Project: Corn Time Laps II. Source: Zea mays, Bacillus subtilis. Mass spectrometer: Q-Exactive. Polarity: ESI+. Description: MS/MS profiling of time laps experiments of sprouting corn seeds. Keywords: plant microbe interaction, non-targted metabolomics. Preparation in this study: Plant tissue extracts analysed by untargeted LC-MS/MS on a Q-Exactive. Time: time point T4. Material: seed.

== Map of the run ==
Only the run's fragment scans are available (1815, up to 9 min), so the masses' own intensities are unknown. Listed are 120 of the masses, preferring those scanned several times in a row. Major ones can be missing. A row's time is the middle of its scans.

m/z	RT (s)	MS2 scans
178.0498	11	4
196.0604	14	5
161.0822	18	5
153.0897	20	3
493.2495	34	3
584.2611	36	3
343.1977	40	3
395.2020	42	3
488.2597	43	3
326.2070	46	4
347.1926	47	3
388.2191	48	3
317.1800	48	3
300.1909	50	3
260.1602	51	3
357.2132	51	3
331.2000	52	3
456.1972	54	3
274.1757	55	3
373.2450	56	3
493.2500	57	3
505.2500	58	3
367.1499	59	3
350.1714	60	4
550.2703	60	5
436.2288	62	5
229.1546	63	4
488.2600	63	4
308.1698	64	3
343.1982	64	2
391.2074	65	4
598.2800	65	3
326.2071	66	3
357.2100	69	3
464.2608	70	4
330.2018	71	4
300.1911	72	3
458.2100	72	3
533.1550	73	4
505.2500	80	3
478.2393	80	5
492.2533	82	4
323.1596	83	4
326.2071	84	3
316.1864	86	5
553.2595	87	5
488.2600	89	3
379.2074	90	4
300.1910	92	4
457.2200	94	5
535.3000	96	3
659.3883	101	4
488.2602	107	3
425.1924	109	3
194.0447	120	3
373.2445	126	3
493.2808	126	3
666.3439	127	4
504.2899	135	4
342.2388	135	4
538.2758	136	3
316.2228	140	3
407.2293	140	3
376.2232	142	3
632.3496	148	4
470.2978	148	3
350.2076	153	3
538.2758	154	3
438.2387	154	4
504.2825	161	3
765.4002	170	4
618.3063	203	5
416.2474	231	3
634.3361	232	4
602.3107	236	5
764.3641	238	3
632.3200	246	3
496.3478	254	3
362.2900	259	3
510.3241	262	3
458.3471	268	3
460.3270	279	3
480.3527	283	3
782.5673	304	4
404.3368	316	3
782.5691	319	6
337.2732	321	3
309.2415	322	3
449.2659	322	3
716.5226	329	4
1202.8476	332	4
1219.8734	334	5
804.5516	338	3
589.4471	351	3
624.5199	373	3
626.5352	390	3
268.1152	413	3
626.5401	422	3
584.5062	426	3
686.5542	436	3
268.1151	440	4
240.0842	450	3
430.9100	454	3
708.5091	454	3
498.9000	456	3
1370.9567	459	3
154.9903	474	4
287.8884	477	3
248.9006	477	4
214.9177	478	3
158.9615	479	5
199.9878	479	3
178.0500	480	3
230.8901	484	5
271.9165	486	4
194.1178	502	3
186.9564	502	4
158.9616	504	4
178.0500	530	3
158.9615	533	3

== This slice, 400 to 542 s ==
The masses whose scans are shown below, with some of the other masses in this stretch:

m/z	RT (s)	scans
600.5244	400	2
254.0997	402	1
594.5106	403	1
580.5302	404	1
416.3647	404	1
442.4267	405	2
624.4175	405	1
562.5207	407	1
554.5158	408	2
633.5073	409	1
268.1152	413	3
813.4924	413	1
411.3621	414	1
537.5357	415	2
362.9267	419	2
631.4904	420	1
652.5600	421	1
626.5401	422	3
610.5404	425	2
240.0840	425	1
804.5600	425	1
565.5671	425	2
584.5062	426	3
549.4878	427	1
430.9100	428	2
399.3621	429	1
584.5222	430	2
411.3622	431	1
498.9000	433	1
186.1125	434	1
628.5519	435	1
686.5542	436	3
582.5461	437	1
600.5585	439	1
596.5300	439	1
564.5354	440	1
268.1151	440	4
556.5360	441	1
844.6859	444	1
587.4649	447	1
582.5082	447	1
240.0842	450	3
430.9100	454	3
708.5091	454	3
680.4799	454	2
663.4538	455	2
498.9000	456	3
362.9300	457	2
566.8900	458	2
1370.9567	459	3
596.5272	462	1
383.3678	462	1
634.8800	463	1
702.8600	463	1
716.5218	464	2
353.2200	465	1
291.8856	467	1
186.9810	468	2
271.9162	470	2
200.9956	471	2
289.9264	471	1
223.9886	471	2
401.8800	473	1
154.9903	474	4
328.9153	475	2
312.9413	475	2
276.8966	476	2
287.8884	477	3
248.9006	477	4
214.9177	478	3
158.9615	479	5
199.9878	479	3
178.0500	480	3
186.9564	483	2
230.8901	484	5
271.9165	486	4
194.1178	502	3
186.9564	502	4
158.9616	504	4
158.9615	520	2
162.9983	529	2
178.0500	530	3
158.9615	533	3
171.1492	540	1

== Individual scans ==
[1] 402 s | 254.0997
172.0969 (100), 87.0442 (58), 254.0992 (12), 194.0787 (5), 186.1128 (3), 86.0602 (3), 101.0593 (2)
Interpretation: [M+Na]+ of C10H17NO5; best candidate, uncertain: 2-[acetyl(2-acetyloxyethyl)amino]ethyl acetate, CC(=O)OCCN(CCOC(C)=O)C(C)=O. Likely class: Carboxylic acids and derivatives.
Chance of each structure for C10H17NO5 [M+Na]+:
  2-[acetyl(2-acetyloxyethyl)amino]ethyl acetate, CC(=O)OCCN(CCOC(C)=O)C(C)=O: 0.65
  not listed: 0.35
Assigned peaks:
  254.0992 C10H17NNaO5+ precursor
  194.0787 C8H13NNaO3+ loss of C2H4O2
  172.0969 C8H14NO3+ loss of C2H3NaO2
  87.0442 C4H7O2+ loss of C6H10NNaO3

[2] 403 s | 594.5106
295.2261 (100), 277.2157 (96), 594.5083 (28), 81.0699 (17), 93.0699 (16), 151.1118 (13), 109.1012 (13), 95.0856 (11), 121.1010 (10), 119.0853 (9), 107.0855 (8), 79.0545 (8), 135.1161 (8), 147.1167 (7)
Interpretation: C36H68NO5+; most likely C36H64O5 as [M+NH4]+. No structure assigned.
Assigned peaks:
  594.5083 C36H68NO5+ precursor
  295.2261 C18H31O3+
  277.2157 C18H29O2+
  151.1118 C10H15O+
  147.1167 C11H15+
  135.1161 C10H15+
  121.1010 C9H13+
  119.0853 C9H11+
  109.1012 C8H13+
  107.0855 C8H11+
  95.0856 C7H11+
  93.0699 C7H9+
  81.0699 C6H9+
  79.0545 C6H7+

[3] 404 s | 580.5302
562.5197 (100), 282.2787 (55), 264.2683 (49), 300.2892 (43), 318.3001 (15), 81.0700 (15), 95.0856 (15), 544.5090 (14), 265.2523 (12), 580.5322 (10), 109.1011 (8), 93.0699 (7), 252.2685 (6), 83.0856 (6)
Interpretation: Tentatively the lipid Cer 36:2;O3 (C36H69NO4, [M+H]+).
Assigned peaks:
  580.5322 C36H70NO4+ precursor
  562.5197 C36H68NO3+ loss of H2O
  544.5090 C36H66NO2+ loss of 2 H2O
  318.3001 C18H40NO3+
  300.2892 C18H38NO2+
  282.2787 C18H36NO+
  265.2523 C18H33O+
  264.2683 C18H34N+
  252.2685 C17H34N+
  109.1011 C8H13+
  95.0856 C7H11+
  93.0699 C7H9+
  83.0856 C6H11+
  81.0700 C6H9+

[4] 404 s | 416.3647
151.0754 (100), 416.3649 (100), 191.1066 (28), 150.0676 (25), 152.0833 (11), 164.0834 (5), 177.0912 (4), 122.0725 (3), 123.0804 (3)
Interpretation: Tentative formulas, best first: C24H51NO2P+ 0.18. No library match.

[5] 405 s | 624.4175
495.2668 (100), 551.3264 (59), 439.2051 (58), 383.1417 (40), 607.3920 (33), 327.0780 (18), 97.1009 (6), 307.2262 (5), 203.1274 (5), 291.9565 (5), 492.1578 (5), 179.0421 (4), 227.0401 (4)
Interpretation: Ion formula probably C38H59NO4P+.
Chance of each structure for C38H55O4P [M+NH4]+:
  CC(C)(C)c1ccc(OP(=O)(Oc2ccc(C(C)(C)C)cc2C(C)(C)C)Oc2ccc(C(C)(C)C)cc2C(C)(C)C)cc1 (in silico): 0.17
  not listed: 0.83
Assigned peaks:
  607.3920 C38H56O4P+ loss of NH3
  551.3264 C34H48O4P+ loss of C4H11N
  495.2668 C30H40O4P+ loss of C8H19N
  439.2051 C26H32O4P+ loss of C12H27N
  383.1417 C22H24O4P+
  327.0780 C18H16O4P+
  97.1009 C7H13+

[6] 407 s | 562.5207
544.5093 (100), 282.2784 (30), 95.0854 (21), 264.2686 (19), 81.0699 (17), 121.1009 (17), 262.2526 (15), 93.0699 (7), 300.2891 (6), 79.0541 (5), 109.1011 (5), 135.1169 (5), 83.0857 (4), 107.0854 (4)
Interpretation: Appears at about the same time as scan 3, and the two masses fit one molecule, C36H69NO4, as [M+H]+ there and [M+H-H2O]+ here. That would make the ion C36H68NO3+.
Assigned peaks:
  544.5093 C36H66NO2+ loss of H2O
  300.2891 C18H38NO2+
  282.2784 C18H36NO+
  264.2686 C18H34N+
  262.2526 C18H32N+
  135.1169 C10H15+
  121.1009 C9H13+
  109.1011 C8H13+
  95.0854 C7H11+
  93.0699 C7H9+
  81.0699 C6H9+
  79.0541 C6H7+

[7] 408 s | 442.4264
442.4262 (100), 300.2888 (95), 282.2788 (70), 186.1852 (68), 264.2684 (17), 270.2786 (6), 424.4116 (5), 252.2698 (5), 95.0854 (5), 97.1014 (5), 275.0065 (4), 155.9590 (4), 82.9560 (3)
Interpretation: Likely the lipid Cer 27:0;O2 (C27H55NO3, [M+H]+).
Assigned peaks:
  442.4262 C27H56NO3+ precursor
  300.2888 C18H38NO2+ loss of C9H18O
  282.2788 C18H36NO+ loss of C9H20O2
  270.2786 C17H36NO+ loss of C10H20O2
  252.2698 C17H34N+ loss of C10H22O3
  186.1852 C11H24NO+
  97.1014 C7H13+
  95.0854 C7H11+

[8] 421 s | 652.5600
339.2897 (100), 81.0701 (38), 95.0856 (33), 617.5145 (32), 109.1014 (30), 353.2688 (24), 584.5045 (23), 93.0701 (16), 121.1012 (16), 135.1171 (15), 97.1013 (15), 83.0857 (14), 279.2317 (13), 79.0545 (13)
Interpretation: Small ions: 135.1171 C10H15+, 121.1012 C9H13+, 109.1014 C8H13+, 97.1013 C7H13+, 95.0856 C7H11+, 93.0701 C7H9+, 83.0857 C6H11+, 81.0701 C6H9+, 79.0545 C6H7+. Tentative formulas, best first: C38H74N3O5+ 0.12. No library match.

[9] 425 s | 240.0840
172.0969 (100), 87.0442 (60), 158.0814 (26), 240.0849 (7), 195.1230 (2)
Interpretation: C9H15NNaO5+; most likely C9H15NO5 as [M+Na]+. No structure assigned. Likely class: Carboxylic acids and derivatives. This ion alone may not settle the call.
Assigned peaks:
  240.0849 C9H15NNaO5+ precursor
  172.0969 C8H14NO3+ loss of CHNaO2
  158.0814 C7H12NO3+ loss of C2H3NaO2
  87.0442 C4H7O2+ loss of C5H8NNaO3

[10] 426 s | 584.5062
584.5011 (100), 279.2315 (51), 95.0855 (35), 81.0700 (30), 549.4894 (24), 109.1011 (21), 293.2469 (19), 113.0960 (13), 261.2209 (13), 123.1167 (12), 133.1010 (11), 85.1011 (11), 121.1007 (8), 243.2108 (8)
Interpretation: Small ions: 133.1010 C10H13+, 123.1167 C9H15+, 121.1007 C9H13+, 113.0960 C7H13O+, 109.1011 C8H13+, 95.0855 C7H11+, 85.1011 C6H13+, 81.0700 C6H9+. Tentative formulas, best first: C35H70NO3S+ 0.08. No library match.

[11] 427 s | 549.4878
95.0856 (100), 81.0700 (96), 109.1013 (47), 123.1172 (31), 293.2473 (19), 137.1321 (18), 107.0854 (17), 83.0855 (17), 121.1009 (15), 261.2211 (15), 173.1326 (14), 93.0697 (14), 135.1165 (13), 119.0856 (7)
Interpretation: The ion is C35H65O4+.
Assigned peaks:
  293.2473 C19H33O2+
  261.2211 C18H29O+
  173.1326 C13H17+
  137.1321 C10H17+
  135.1165 C10H15+
  123.1172 C9H15+
  121.1009 C9H13+
  119.0856 C9H11+
  109.1013 C8H13+
  107.0854 C8H11+
  95.0856 C7H11+
  93.0697 C7H9+
  83.0855 C6H11+
  81.0700 C6H9+

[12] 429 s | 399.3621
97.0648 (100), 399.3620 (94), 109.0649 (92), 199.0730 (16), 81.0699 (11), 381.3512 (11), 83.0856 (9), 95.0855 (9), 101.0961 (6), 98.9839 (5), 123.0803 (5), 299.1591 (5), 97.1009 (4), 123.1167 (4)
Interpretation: [M+H]+ of C28H46O; best candidate, uncertain: campest-4-en-3-one, CC(C)C(C)CCC(C)C1CCC2C3CCC4=CC(=O)CCC4(C)C3CCC12C. Likely class: Steroids and steroid derivatives.
Chance of each structure for C28H46O [M+H]+:
  campest-4-en-3-one, CC(C)C(C)CCC(C)C1CCC2C3CCC4=CC(=O)CCC4(C)C3CCC12C: 0.67
  CCC(C)CCCC(C)C1CCC2C3CCC4=CC(=O)CCC4(C)C3CCC12C: 0.03
  not listed: 0.30
Assigned peaks:
  399.3620 C28H47O+ precursor
  381.3512 C28H45+ loss of H2O
  123.0803 C8H11O+
  109.0649 C7H9O+
  101.0961 C6H13O+
  97.1009 C7H13+
  97.0648 C6H9O+
  95.0855 C7H11+
  83.0856 C6H11+
  81.0699 C6H9+

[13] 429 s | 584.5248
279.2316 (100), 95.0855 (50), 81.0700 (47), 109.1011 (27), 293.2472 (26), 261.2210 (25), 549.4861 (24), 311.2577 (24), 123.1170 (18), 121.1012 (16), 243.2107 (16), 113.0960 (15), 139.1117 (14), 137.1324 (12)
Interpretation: Ion C35H70NO5+; neutral C35H66O5, RDBE 3; structure open.
Assigned peaks:
  549.4861 C35H65O4+ loss of H2O + NH3
  311.2577 C19H35O3+
  293.2472 C19H33O2+
  279.2316 C18H31O2+
  261.2210 C18H29O+
  243.2107 C18H27+
  139.1117 C9H15O+
  137.1324 C10H17+
  123.1170 C9H15+
  121.1012 C9H13+
  113.0960 C7H13O+
  109.1011 C8H13+
  95.0855 C7H11+
  81.0700 C6H9+

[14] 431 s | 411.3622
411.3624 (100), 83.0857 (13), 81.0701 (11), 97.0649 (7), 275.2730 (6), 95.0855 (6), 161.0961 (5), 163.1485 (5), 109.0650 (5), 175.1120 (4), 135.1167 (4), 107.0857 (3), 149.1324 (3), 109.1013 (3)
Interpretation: C29H47O+; most likely C29H46O as [M+H]+. No structure assigned. Likely class: Steroids and steroid derivatives.
Chance of each structure for C29H46O [M+H]+:
  Stigmasta-4,6-dien-3-one, CCC(CCC(C)C1CCC2C3C=CC4=CC(=O)CCC4(C)C3CCC12C)C(C)C: 0.40
  Stigmasta-3,5-dien-7-one, CCC(CCC(C)C1CCC2C3C(=O)C=C4C=CCCC4(C)C3CCC12C)C(C)C: 0.06
  CCC(CCC(C)C1CCC2C3CC(=O)C4=CC=CCC4(C)C3CCC12C)C(C)C: 0.04
  not listed: 0.50
Assigned peaks:
  411.3624 C29H47O+ precursor
  275.2730 C20H35+ loss of C9H12O
  175.1120 C12H15O+
  163.1485 C12H19+
  161.0961 C11H13O+
  149.1324 C11H17+
  135.1167 C10H15+
  109.1013 C8H13+
  109.0650 C7H9O+
  107.0857 C8H11+
  97.0649 C6H9O+
  95.0855 C7H11+
  83.0857 C6H11+
  81.0701 C6H9+

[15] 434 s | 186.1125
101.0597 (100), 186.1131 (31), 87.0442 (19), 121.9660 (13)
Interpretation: The ion is C9H16NO3+.
Assigned peaks:
  186.1131 C9H16NO3+ precursor
  101.0597 C5H9O2+ loss of C4H7NO
  87.0442 C4H7O2+ loss of C5H9NO

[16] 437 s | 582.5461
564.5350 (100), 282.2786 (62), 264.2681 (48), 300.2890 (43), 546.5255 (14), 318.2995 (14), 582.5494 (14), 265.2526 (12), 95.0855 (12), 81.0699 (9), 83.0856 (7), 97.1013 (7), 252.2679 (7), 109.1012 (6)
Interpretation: The ion is C36H72NO4+. Likely class: Sphingolipids.
Assigned peaks:
  582.5494 C36H72NO4+ precursor
  564.5350 C36H70NO3+ loss of H2O
  546.5255 C36H68NO2+ loss of 2 H2O
  318.2995 C18H40NO3+
  300.2890 C18H38NO2+
  282.2786 C18H36NO+
  265.2526 C18H33O+
  264.2681 C18H34N+
  252.2679 C17H34N+
  109.1012 C8H13+
  97.1013 C7H13+
  95.0855 C7H11+
  83.0856 C6H11+
  81.0699 C6H9+

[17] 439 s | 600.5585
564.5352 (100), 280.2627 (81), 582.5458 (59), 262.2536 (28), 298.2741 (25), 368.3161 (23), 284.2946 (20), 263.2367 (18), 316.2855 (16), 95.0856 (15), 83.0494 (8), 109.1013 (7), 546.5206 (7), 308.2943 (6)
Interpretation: Tentative formulas, best first: C36H74NO5+ 0.81. Top candidate: [M+H]+ of C36H73NO5. Under C36H74NO5+: assigned product ions: 582.5458 C36H72NO4+, 564.5352 C36H70NO3+, 316.2855 C18H38NO3+, 308.2943 C20H38NO+, 298.2741 C18H36NO2+, 284.2946 C18H38NO+, 280.2627 C18H34NO+, 263.2367 C18H31O+, 262.2536 C18H32N+, 109.1013 C8H13+, 95.0856 C7H11+, 83.0494 C5H7O+. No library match.

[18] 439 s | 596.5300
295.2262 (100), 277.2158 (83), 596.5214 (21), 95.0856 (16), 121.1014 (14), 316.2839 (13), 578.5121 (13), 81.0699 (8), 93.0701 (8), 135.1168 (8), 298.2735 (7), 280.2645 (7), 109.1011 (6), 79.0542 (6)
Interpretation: Small ions: 135.1168 C10H15+, 121.1014 C9H13+, 109.1011 C8H13+, 95.0856 C7H11+, 93.0701 C7H9+, 81.0699 C6H9+, 79.0542 C6H7+. No confident formula. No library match.

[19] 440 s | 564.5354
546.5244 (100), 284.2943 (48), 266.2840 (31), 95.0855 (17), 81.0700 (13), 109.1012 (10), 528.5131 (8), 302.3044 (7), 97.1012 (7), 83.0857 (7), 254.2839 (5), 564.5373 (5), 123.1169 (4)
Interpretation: The ion is C36H70NO3+. Likely class: Sphingolipids.
Assigned peaks:
  564.5373 C36H70NO3+ precursor
  546.5244 C36H68NO2+ loss of H2O
  528.5131 C36H66NO+ loss of 2 H2O
  302.3044 C18H40NO2+
  284.2943 C18H38NO+
  266.2840 C18H36N+
  254.2839 C17H36N+
  109.1012 C8H13+
  97.1012 C7H13+
  95.0855 C7H11+
  83.0857 C6H11+
  81.0700 C6H9+

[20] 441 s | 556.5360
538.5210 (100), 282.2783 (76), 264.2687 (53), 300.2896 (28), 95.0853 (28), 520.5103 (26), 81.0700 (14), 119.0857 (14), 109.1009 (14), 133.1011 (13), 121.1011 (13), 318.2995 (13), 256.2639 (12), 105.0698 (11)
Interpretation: Small ions: 133.1011 C10H13+, 121.1011 C9H13+, 119.0857 C9H11+, 109.1009 C8H13+, 105.0698 C8H9+, 95.0853 C7H11+, 81.0700 C6H9+. No confident formula. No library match.

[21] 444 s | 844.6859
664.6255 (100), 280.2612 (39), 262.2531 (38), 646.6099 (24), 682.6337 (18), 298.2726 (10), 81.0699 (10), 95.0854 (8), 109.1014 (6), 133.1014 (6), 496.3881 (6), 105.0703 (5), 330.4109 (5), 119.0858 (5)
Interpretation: C48H94NO10+; most likely C48H93NO10 as [M+H]+. No structure assigned.
Assigned peaks:
  682.6337 C42H84NO5+ loss of C6H10O5
  664.6255 C42H82NO4+ loss of C6H12O6
  298.2726 C18H36NO2+
  262.2531 C18H32N+
  133.1014 C10H13+
  119.0858 C9H11+
  109.1014 C8H13+
  105.0703 C8H9+
  95.0854 C7H11+
  81.0699 C6H9+

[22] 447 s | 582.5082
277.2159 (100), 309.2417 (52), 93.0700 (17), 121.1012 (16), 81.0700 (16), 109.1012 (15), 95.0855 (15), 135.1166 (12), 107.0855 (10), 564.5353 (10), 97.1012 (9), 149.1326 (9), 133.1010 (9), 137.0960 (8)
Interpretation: Ion formula probably C35H68NO5+. This ion alone may not settle the call.
Assigned peaks:
  309.2417 C19H33O3+
  277.2159 C18H29O2+
  149.1326 C11H17+
  137.0960 C9H13O+
  135.1166 C10H15+
  133.1010 C10H13+
  121.1012 C9H13+
  109.1012 C8H13+
  107.0855 C8H11+
  97.1012 C7H13+
  95.0855 C7H11+
  93.0700 C7H9+
  81.0700 C6H9+

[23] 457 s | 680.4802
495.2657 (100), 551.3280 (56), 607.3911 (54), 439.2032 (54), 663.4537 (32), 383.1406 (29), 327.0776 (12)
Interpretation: Tris(2,4-di-tert-butylphenyl)phosphate, CC(C)(C)c1ccc(OP(=O)(Oc2ccc(C(C)(C)C)cc2C(C)(C)C)Oc2ccc(C(C)(C)C)cc2C(C)(C)C)c(C(C)(C)C)c1 or a close isomer (C42H63O4P, [M+NH4]+). Likely class: Organic phosphoric acids and derivatives.
Chance of each structure for C42H63O4P [M+NH4]+:
  Tris(2,4-di-tert-butylphenyl)phosphate, CC(C)(C)c1ccc(OP(=O)(Oc2ccc(C(C)(C)C)cc2C(C)(C)C)Oc2ccc(C(C)(C)C)cc2C(C)(C)C)c(C(C)(C)C)c1: 0.42
  not listed: 0.58
Assigned peaks:
  663.4537 C42H64O4P+ loss of NH3
  607.3911 C38H56O4P+ loss of C4H11N
  551.3280 C34H48O4P+ loss of C8H19N
  495.2657 C30H40O4P+ loss of C12H27N
  439.2032 C26H32O4P+
  383.1406 C22H24O4P+
  327.0776 C18H16O4P+

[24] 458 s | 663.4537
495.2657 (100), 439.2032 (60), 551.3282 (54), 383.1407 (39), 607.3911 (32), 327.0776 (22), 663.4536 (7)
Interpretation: Elutes with scan 23, and together they fit one molecule, C42H63O4P, as [M+NH4]+ there and [M+H]+ here. Putatively Tris(2,4-di-tert-butylphenyl)phosphate (C42H63O4P, [M+H]+): CC(C)(C)c1ccc(OP(=O)(Oc2ccc(C(C)(C)C)cc2C(C)(C)C)Oc2ccc(C(C)(C)C)cc2C(C)(C)C)c(C(C)(C)C)c1.
Assigned peaks:
  663.4536 C42H64O4P+ precursor
  607.3911 C38H56O4P+ loss of C4H8
  551.3282 C34H48O4P+ loss of C8H16
  495.2657 C30H40O4P+ loss of C12H24
  439.2032 C26H32O4P+
  383.1407 C22H24O4P+

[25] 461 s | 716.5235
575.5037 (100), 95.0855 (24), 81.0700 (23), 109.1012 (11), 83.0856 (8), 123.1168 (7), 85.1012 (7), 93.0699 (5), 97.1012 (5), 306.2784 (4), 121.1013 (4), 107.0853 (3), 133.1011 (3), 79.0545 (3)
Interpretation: Fragments are those of a phosphatidylethanolamine. Mass fits PE 34:2, C39H74NO8P, as [M+H]+.
Assigned peaks:
  575.5037 C37H67O4+ loss of C2H8NO4P
  306.2784 C20H36NO+
  123.1168 C9H15+
  109.1012 C8H13+
  97.1012 C7H13+
  95.0855 C7H11+
  93.0699 C7H9+
  85.1012 C6H13+
  83.0856 C6H11+
  81.0700 C6H9+

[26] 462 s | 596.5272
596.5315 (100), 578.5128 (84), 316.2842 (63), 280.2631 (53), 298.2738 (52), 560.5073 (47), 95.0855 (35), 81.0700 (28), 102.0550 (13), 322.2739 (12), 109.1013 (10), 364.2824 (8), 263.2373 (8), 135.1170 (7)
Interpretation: Precursor loses 2 H2O to 560.5073. Tentative formulas, best first: C36H70NO5+ 0.83. Top candidate: [M+H]+ of C36H69NO5. Under C36H70NO5+: assigned ions: 578.5128 C36H68NO4+, 322.2739 C20H36NO2+, 316.2842 C18H38NO3+, 298.2738 C18H36NO2+, 280.2631 C18H34NO+, 263.2373 C18H31O+, 135.1170 C10H15+, 109.1013 C8H13+, 102.0550 C4H8NO2+, 95.0855 C7H11+, 81.0700 C6H9+. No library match.

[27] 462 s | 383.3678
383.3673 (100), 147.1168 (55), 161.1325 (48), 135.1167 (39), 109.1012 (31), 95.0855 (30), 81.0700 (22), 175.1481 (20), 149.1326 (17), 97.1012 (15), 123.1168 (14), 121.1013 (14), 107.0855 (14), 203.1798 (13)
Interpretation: The ion is C28H47+. Likely class: Steroids and steroid derivatives.
Chance of each structure:
  Campesterol, CC(C)C(C)CCC(C)C1CCC2C3CC=C4CC(O)CCC4(C)C3CCC12C as [M+H-H2O]+: 0.26
  6alpha-hydroxycampestanol, CC(C)C(C)CCC(C)C1CCC2C3CC(O)C4CC(O)CCC4(C)C3CCC12C as [M+H-2H2O]+: 0.04
  not listed: 0.70
Assigned peaks:
  383.3673 C28H47+ precursor
  203.1798 C15H23+ loss of C13H24
  175.1481 C13H19+
  161.1325 C12H17+
  149.1326 C11H17+
  147.1168 C11H15+
  135.1167 C10H15+
  123.1168 C9H15+
  121.1013 C9H13+
  109.1012 C8H13+
  107.0855 C8H11+
  97.1012 C7H13+
  95.0855 C7H11+
  81.0700 C6H9+

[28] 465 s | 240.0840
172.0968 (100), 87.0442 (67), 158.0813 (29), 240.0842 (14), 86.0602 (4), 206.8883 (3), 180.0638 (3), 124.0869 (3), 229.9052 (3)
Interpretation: The ion is C9H15NNaO5+. This ion alone may not settle the call.
Assigned peaks:
  240.0842 C9H15NNaO5+ precursor
  172.0968 C8H14NO3+ loss of CHNaO2
  158.0813 C7H12NO3+ loss of C2H3NaO2
  87.0442 C4H7O2+ loss of C5H8NNaO3
  86.0602 C4H8NO+ loss of C5H7NaO4

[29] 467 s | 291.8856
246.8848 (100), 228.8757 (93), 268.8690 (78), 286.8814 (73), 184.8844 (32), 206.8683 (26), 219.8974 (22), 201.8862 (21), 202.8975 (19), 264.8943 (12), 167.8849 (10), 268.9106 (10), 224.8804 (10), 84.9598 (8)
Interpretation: Likely inorganic or metal-containing ion.

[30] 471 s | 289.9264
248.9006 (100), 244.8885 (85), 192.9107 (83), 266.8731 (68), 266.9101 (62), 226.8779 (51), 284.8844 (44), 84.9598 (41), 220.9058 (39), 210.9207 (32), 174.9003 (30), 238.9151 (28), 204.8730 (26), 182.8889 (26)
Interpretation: Likely inorganic or metal-containing ion.

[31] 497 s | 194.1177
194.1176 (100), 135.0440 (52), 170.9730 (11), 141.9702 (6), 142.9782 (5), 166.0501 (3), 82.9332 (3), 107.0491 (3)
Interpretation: The ion is C11H16NO2+.
Assigned peaks:
  194.1176 C11H16NO2+ precursor
  135.0440 C8H7O2+ loss of C3H9N
  107.0491 C7H7O+ loss of C4H9NO

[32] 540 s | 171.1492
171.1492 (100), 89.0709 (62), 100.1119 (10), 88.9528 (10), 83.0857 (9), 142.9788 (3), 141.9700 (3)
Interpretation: C9H19N2O+; most likely C9H18N2O as [M+H]+. No structure assigned.
Chance of each structure for C9H18N2O [M+H]+:
  2-amino-N-cyclohexylpropanamide, CC(N)C(=O)NC1CCCCC1: 0.04
  2-(methylamino)-N-(1-methylcyclopentyl)acetamide, CNCC(=O)NC1(C)CCCC1: 0.04
  1-Cyclohexyl-3-ethylurea, CCNC(=O)NC1CCCCC1: 0.04
  not listed: 0.88
Assigned peaks:
  171.1492 C9H19N2O+ precursor
  100.1119 C6H14N+ loss of C3H5NO
  89.0709 C3H9N2O+ loss of C6H10
  83.0857 C6H11+ loss of C3H8N2O

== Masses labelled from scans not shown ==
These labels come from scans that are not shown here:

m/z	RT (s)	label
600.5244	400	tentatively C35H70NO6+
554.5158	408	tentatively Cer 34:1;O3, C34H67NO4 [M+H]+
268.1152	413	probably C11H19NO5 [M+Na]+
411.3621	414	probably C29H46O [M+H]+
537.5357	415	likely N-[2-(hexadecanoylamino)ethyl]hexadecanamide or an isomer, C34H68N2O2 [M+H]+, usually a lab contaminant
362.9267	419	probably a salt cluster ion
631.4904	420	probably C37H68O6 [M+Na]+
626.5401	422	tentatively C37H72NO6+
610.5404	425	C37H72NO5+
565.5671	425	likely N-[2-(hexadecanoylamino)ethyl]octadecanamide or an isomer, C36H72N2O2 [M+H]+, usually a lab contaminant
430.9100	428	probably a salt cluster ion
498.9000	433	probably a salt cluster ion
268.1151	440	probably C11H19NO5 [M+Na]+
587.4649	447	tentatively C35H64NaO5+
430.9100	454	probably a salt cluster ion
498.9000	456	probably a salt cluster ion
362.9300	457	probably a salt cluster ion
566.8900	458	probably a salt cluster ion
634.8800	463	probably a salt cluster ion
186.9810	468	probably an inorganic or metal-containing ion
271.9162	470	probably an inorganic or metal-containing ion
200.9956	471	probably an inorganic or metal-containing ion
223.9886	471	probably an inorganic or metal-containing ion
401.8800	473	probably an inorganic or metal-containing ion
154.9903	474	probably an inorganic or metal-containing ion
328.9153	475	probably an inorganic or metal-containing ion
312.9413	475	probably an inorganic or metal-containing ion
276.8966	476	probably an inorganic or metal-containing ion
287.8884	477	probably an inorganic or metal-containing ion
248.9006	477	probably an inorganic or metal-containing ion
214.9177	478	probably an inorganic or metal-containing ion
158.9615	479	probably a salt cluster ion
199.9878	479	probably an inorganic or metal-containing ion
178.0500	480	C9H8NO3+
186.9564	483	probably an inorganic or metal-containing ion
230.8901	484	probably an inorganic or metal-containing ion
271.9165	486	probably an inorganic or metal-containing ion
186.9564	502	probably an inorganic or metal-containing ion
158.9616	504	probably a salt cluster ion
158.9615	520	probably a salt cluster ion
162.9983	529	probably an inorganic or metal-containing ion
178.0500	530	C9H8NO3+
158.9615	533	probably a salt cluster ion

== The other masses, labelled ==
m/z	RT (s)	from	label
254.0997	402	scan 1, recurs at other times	tentatively 2-[acetyl(2-acetyloxyethyl)amino]ethyl acetate, C10H17NO5 [M+Na]+, usually a lab contaminant (perhaps background, or a peak's tail)
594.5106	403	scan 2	probably C36H64O5 [M+NH4]+
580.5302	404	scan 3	tentatively Cer 36:2;O3, C36H69NO4 [M+H]+
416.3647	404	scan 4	unlabelled
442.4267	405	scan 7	likely Cer 27:0;O2, C27H55NO3 [M+H]+
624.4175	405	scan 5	tentatively C38H59NO4P+
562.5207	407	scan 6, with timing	probably [M+H-H2O]+ of the molecule that gives 580.5302 (tentatively Cer 36:2;O3)
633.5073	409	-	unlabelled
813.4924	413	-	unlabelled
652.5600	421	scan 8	unlabelled
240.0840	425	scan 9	probably C9H15NO5 [M+Na]+
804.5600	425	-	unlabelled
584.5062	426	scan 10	unlabelled
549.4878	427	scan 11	C35H65O4+
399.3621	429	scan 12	tentatively campest-4-en-3-one, C28H46O [M+H]+
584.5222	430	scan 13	C35H70NO5+
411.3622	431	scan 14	probably C29H46O [M+H]+
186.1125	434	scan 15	C9H16NO3+
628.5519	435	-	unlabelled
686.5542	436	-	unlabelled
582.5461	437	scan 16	C36H72NO4+
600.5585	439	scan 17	unlabelled
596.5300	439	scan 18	unlabelled
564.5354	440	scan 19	C36H70NO3+
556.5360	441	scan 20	unlabelled
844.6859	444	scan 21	probably C48H93NO10 [M+H]+
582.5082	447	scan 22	tentatively C35H68NO5+
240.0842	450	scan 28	probably C9H15NNaO5+
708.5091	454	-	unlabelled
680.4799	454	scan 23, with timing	probably [M+NH4]+ of the molecule that gives 663.4538 (putatively Tris(2,4-di-tert-butylphenyl)phosphate), usually a lab contaminant
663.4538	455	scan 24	putatively Tris(2,4-di-tert-butylphenyl)phosphate, C42H63O4P [M+H]+, usually a lab contaminant
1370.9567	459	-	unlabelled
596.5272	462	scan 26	unlabelled
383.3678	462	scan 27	C28H47+
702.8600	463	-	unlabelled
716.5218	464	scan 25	PE 34:2, C39H74NO8P [M+H]+
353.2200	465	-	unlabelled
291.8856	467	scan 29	probably an inorganic or metal-containing ion
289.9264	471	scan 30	probably an inorganic or metal-containing ion
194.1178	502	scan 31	C11H16NO2+
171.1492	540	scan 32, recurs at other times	probably C9H18N2O [M+H]+ (perhaps background, or a peak's tail)

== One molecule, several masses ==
- At 404 s, 2 masses probably come from one molecule, tentatively Cer 36:2;O3 (C36H69NO4): 580.5302 [M+H]+ and 562.5207 [M+H-H2O]+.
- At 455 s, 2 masses probably come from one molecule, putatively Tris(2,4-di-tert-butylphenyl)phosphate (C42H63O4P), usually a lab contaminant: 663.4538 [M+H]+ and 680.4799 [M+NH4]+.